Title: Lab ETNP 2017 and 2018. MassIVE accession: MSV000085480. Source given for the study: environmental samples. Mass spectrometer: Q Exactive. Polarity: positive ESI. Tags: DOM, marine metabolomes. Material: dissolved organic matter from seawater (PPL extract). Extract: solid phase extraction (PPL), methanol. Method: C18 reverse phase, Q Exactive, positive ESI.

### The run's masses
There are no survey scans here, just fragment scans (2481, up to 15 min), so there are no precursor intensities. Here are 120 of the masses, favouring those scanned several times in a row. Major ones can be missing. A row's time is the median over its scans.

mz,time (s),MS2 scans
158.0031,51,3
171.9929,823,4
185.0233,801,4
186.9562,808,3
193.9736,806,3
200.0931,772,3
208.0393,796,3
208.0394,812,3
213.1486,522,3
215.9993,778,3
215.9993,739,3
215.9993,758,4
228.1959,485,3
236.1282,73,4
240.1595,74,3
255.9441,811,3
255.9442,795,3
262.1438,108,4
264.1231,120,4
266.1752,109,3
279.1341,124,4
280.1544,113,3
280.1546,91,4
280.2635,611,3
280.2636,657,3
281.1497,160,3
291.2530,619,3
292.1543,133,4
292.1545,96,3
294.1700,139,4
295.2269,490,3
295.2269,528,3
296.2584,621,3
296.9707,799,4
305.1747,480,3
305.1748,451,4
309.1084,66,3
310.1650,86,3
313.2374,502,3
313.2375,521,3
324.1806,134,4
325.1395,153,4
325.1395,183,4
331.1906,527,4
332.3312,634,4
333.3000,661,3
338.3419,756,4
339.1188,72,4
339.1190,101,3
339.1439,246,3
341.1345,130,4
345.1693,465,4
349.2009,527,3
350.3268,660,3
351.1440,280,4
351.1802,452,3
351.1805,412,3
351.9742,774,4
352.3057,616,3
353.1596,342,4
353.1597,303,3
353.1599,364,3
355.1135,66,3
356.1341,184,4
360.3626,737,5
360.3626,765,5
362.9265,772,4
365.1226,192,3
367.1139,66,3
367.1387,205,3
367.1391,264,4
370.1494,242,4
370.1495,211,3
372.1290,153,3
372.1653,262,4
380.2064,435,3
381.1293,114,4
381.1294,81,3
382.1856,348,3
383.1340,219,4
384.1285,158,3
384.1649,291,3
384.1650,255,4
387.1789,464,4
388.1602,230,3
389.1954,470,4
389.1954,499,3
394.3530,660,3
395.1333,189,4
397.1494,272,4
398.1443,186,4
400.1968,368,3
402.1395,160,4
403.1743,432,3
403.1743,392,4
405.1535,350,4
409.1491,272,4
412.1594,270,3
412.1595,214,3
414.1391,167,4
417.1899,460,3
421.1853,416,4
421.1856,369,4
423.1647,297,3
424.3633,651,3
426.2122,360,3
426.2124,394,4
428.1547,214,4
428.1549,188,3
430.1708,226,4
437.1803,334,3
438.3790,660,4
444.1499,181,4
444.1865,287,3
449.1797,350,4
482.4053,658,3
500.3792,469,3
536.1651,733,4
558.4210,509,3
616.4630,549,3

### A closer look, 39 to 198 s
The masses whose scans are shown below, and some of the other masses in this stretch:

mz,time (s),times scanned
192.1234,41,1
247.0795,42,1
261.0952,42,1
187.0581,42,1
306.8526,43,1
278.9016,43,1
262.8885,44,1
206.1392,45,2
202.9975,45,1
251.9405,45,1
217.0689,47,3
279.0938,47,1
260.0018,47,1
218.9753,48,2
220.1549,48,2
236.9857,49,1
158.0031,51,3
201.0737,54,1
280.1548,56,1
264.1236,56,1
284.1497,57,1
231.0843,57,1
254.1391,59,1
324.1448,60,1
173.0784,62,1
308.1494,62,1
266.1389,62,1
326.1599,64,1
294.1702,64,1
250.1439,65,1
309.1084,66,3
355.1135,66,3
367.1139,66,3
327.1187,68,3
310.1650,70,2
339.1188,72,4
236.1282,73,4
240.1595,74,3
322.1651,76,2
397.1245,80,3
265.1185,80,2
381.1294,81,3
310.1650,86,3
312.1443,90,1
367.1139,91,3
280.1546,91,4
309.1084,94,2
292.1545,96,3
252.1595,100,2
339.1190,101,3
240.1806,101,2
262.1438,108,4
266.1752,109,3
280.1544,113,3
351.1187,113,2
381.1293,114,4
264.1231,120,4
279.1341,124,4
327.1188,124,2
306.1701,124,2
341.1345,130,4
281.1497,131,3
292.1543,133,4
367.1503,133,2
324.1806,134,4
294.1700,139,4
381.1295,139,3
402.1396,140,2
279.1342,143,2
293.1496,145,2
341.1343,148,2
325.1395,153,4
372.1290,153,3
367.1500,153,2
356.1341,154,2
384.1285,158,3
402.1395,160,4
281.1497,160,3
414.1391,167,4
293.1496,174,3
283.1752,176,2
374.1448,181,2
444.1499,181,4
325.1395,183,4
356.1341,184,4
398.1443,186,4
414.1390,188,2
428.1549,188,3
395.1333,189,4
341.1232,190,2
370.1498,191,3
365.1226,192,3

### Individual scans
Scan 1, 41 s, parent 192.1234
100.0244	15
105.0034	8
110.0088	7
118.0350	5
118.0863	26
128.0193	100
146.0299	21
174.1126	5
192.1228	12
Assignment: Best ion formula, uncertain: C8H18NO4+. Some main peaks are unassigned, so the spectrum may be mixed.

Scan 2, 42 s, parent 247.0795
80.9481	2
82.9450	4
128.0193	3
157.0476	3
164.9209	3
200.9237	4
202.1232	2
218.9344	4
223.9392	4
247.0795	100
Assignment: Best ion formula, uncertain: C8H16NaO7+. A better scan would help confirm this.

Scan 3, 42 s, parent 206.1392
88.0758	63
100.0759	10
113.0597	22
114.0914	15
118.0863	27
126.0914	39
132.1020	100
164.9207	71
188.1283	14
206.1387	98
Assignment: C9H20NO4+; most likely C9H19NO4 as [M+H]+. No structure assigned. (p = 0.75).
Peaks: 88.0758 C4H10NO+ (C5H10O3 lost); 100.0759 C5H10NO+ (C4H10O3 lost); 113.0597 C6H9O2+; 114.0914 C6H12NO+ (C3H8O3 lost); 118.0863 C5H12NO2+ (C4H8O2 lost); 126.0914 C7H12NO+; 132.1020 C6H14NO2+ (C3H6O2 lost); 188.1283 C9H18NO3+ (H2O lost); 206.1387 C9H20NO4+ precursor

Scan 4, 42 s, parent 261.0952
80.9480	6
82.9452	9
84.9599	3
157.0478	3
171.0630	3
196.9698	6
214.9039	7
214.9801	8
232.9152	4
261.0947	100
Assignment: No formula scored well. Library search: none.

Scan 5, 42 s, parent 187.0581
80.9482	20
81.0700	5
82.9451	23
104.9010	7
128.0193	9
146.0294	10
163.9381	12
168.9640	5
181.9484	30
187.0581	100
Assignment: Best ion formula, uncertain: C6H12NaO5+. A better scan would help confirm this.

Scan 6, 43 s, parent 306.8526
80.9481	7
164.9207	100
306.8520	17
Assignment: Likely inorganic or metal-containing ion. (p = 0.80)

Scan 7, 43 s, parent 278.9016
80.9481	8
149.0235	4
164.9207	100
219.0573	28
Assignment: Likely inorganic or metal-containing ion. (p = 0.80)

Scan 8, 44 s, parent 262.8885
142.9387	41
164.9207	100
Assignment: Likely inorganic or metal-containing ion. (p = 0.80)

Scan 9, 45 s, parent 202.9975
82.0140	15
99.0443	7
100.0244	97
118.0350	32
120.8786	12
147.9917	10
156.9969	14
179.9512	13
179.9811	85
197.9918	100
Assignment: Likely magnesium adduct ion: MgC4H7N2O4S+. (p = 0.50)

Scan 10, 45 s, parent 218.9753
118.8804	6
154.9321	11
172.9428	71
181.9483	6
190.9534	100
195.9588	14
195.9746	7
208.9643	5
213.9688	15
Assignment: Likely inorganic or metal-containing ion. (p = 0.80)

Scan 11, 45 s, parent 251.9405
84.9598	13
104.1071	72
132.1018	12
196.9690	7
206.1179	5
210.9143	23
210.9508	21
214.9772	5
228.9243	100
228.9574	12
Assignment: Likely inorganic or metal-containing ion. (p = 0.80)

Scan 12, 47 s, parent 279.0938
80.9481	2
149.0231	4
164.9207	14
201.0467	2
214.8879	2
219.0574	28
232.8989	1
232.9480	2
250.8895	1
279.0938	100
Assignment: Composition C18H16OP+; not identified further.

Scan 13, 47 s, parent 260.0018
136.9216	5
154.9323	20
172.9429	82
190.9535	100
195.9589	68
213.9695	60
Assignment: Likely inorganic or metal-containing ion. (p = 0.80)

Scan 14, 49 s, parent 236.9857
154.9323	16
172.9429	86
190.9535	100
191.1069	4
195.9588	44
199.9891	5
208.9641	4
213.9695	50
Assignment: Likely inorganic or metal-containing ion. (p = 0.80)

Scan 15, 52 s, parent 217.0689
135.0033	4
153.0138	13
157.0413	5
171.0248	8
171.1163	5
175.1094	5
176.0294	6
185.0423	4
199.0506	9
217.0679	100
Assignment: Best ion formula, uncertain: C7H14NaO6+. A better scan would help confirm this.

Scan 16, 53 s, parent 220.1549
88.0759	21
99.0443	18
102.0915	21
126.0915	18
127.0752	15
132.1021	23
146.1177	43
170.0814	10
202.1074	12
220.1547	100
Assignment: C10H22NO4+; most likely C10H21NO4 as [M+H]+. No structure assigned. (p = 0.86).
Peaks: 88.0759 C4H10NO+ (C6H12O3 lost); 99.0443 C5H7O2+; 102.0915 C5H12NO+ (C5H10O3 lost); 126.0915 C7H12NO+; 127.0752 C7H11O2+; 132.1021 C6H14NO2+ (C4H8O2 lost); 146.1177 C7H16NO2+ (C3H6O2 lost); 220.1547 C10H22NO4+ precursor

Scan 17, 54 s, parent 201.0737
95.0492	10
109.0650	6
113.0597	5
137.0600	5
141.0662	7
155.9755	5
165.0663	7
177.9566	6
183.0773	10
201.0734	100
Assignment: Best ion formula, uncertain: C7H14NaO5+. This spectrum alone may not be enough to confirm it.

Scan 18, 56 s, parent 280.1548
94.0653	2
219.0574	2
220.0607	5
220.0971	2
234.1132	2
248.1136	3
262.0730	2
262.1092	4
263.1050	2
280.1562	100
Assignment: Best ion formula, uncertain: C15H22NO4+. A better scan would help confirm this.

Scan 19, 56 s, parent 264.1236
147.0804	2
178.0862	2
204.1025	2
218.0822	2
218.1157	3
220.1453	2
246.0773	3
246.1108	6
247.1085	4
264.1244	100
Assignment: Composition C14H18NO4+; not identified further. A better scan would help confirm this. (p = 0.93).
Peaks: 147.0804 C10H11O+ (C4H7NO3 lost); 178.0862 C10H12NO2+ (C4H6O2 lost); 204.1025 C12H14NO2+ (C2H4O2 lost); 218.0822 C12H12NO3+ (C2H6O lost); 264.1244 C14H18NO4+ precursor

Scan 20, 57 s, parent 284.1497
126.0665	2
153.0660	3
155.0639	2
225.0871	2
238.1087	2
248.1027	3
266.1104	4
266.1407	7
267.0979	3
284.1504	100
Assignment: Best ion formula, uncertain: C14H22NO5+. A better scan would help confirm this.

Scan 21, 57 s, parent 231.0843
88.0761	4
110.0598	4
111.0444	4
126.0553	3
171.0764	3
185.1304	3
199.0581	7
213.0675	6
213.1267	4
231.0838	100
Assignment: Composition C8H16NaO6+; not identified further. A better scan would help confirm this.

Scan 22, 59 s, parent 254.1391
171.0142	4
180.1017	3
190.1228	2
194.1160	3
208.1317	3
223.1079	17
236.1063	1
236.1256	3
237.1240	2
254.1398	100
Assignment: Best ion formula, uncertain: C13H20NO4+. A better scan would help confirm this.

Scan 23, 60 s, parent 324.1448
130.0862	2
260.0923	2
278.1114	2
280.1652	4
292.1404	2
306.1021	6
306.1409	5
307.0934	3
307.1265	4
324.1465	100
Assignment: Small ions: 130.0862 C6H12NO2+. No formula scored well. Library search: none.

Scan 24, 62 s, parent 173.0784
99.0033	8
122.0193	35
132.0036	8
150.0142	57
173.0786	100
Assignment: Best ion formula, uncertain: C6H14NaO4+. A better scan would help confirm this.

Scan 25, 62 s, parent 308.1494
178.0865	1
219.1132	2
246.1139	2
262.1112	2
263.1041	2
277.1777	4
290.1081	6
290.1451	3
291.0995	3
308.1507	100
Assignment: Best ion formula, uncertain: C16H22NO5+. A better scan would help confirm this.

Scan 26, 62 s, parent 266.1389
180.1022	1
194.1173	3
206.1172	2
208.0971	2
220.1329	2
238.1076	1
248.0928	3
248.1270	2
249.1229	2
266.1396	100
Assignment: Composition C14H20NO4+; not identified further. (p = 0.99).
Peaks: 180.1022 C10H14NO2+ (C4H6O2 lost); 194.1173 C11H16NO2+ (C3H4O2 lost); 206.1172 C12H16NO2+ (C2H4O2 lost); 208.0971 C11H14NO3+ (C3H6O lost); 220.1329 C13H18NO2+ (CH2O2 lost); 238.1076 C12H16NO4+ (C2H4 lost); 266.1396 C14H20NO4+ precursor

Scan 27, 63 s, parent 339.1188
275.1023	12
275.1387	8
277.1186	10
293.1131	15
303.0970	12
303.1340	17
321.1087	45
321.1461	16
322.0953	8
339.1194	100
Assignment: C15H19N2O7+; most likely C15H18N2O7 as [M+H]+. No structure assigned. (p = 0.85).
Peaks: 275.1023 C14H15N2O4+ (CH2O2 + H2O lost); 277.1186 C14H17N2O4+ (CH2O3 lost); 293.1131 C14H17N2O5+ (CH2O2 lost); 303.0970 C15H15N2O5+ (2 H2O lost); 321.1087 C15H17N2O6+ (H2O lost); 339.1194 C15H19N2O7+ precursor

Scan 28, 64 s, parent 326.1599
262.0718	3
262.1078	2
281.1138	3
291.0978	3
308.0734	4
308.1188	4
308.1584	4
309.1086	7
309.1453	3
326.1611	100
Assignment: Composition C16H24NO6+; not identified further. A better scan would help confirm this.

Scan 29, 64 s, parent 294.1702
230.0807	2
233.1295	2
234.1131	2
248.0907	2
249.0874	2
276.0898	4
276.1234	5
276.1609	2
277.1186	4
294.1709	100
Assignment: Best ion formula, uncertain: C16H24NO4+. A better scan would help confirm this.

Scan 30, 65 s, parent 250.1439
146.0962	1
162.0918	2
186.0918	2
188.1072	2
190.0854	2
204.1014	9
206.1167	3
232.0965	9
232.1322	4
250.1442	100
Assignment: Composition C14H20NO3+; not identified further. (p = 1.00).
Peaks: 146.0962 C10H12N+ (C4H8O3 lost); 162.0918 C10H12NO+ (C4H8O2 lost); 186.0918 C12H12NO+; 188.1072 C12H14NO+ (C2H6O2 lost); 190.0854 C11H12NO2+ (C3H8O lost); 204.1014 C12H14NO2+ (C2H6O lost); 250.1442 C14H20NO3+ precursor

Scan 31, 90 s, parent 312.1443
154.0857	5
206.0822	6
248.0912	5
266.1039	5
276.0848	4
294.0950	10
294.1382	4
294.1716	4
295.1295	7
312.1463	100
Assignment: No formula scored well. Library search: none.

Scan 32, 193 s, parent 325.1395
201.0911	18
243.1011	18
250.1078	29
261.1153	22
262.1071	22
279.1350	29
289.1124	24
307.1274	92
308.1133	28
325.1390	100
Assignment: Best ion formula, uncertain: C15H21N2O6+. (p = 0.82).
Peaks: 201.0911 C13H13O2+ (C2H8N2O4 lost); 250.1078 C13H16NO4+ (C2H5NO2 lost); 262.1071 C14H16NO4+ (CH5NO2 lost); 279.1350 C14H19N2O4+ (CH2O2 lost); 308.1133 C15H18NO6+ (NH3 lost); 325.1390 C15H21N2O6+ precursor

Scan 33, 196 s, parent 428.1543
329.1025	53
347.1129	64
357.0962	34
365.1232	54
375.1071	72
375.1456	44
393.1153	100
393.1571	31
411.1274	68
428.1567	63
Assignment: Composition C19H26NO10+; not identified further. (p = 0.99).
Peaks: 329.1025 C18H17O6+; 347.1129 C18H19O7+; 357.0962 C19H17O7+; 365.1232 C18H21O8+ (CH5NO2 lost); 375.1071 C19H19O8+ (2 H2O + NH3 lost); 428.1567 C19H26NO10+ precursor

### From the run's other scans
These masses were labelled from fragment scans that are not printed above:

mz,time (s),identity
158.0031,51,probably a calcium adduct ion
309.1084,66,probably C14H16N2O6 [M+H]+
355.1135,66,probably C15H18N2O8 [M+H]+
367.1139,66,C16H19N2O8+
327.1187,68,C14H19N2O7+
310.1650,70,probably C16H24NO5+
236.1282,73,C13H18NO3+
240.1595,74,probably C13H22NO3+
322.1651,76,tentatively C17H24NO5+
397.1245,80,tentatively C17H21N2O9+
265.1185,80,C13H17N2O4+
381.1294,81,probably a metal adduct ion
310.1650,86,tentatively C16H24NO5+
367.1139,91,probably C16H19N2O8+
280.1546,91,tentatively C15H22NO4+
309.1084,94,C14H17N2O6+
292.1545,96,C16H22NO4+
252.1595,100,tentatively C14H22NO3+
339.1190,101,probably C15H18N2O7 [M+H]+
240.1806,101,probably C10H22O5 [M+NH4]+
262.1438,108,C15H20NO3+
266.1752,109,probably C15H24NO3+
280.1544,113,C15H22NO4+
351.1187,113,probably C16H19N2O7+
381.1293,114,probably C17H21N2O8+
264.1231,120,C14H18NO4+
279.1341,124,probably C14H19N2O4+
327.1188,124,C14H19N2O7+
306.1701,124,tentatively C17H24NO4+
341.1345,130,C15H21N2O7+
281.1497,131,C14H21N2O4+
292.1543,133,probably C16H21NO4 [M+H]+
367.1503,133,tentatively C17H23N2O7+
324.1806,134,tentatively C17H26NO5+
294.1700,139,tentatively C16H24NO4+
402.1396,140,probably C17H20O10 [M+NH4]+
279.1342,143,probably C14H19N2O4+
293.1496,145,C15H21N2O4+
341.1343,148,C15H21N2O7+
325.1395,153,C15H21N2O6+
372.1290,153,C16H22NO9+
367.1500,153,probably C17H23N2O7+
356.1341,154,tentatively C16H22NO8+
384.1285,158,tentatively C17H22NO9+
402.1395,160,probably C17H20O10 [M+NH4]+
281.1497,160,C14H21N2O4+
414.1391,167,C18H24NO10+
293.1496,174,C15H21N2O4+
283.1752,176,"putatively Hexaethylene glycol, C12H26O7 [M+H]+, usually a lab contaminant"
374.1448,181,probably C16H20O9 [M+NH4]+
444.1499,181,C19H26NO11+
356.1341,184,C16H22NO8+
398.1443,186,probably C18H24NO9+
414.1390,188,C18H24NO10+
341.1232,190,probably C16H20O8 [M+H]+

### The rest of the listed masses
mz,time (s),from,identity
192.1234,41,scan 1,tentatively C8H18NO4+ (the spectrum may be mixed)
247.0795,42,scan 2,tentatively C8H16NaO7+
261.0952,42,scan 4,unassigned
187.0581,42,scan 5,tentatively C6H12NaO5+
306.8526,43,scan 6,probably an inorganic or metal-containing ion
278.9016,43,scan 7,probably an inorganic or metal-containing ion
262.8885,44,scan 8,probably an inorganic or metal-containing ion
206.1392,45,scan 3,probably C9H19NO4 [M+H]+
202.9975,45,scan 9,probably a magnesium adduct ion
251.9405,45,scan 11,probably an inorganic or metal-containing ion
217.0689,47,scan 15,tentatively C7H14NaO6+
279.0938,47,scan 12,probably C18H16OP+
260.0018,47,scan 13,probably an inorganic or metal-containing ion
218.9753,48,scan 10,probably an inorganic or metal-containing ion
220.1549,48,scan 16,probably C10H21NO4 [M+H]+
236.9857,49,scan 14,probably an inorganic or metal-containing ion
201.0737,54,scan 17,tentatively C7H14NaO5+
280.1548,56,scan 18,tentatively C15H22NO4+
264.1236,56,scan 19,probably C14H18NO4+
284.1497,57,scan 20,tentatively C14H22NO5+
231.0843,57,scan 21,probably C8H16NaO6+
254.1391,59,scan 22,tentatively C13H20NO4+
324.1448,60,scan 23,unassigned
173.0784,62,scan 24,tentatively C6H14NaO4+
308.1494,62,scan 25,tentatively C16H22NO5+
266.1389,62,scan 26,C14H20NO4+
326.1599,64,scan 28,probably C16H24NO6+
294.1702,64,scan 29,tentatively C16H24NO4+
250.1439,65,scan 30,C14H20NO3+
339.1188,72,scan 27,probably C15H18N2O7 [M+H]+
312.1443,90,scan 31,unassigned
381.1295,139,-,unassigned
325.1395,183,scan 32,tentatively C15H21N2O6+
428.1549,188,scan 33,C19H26NO10+
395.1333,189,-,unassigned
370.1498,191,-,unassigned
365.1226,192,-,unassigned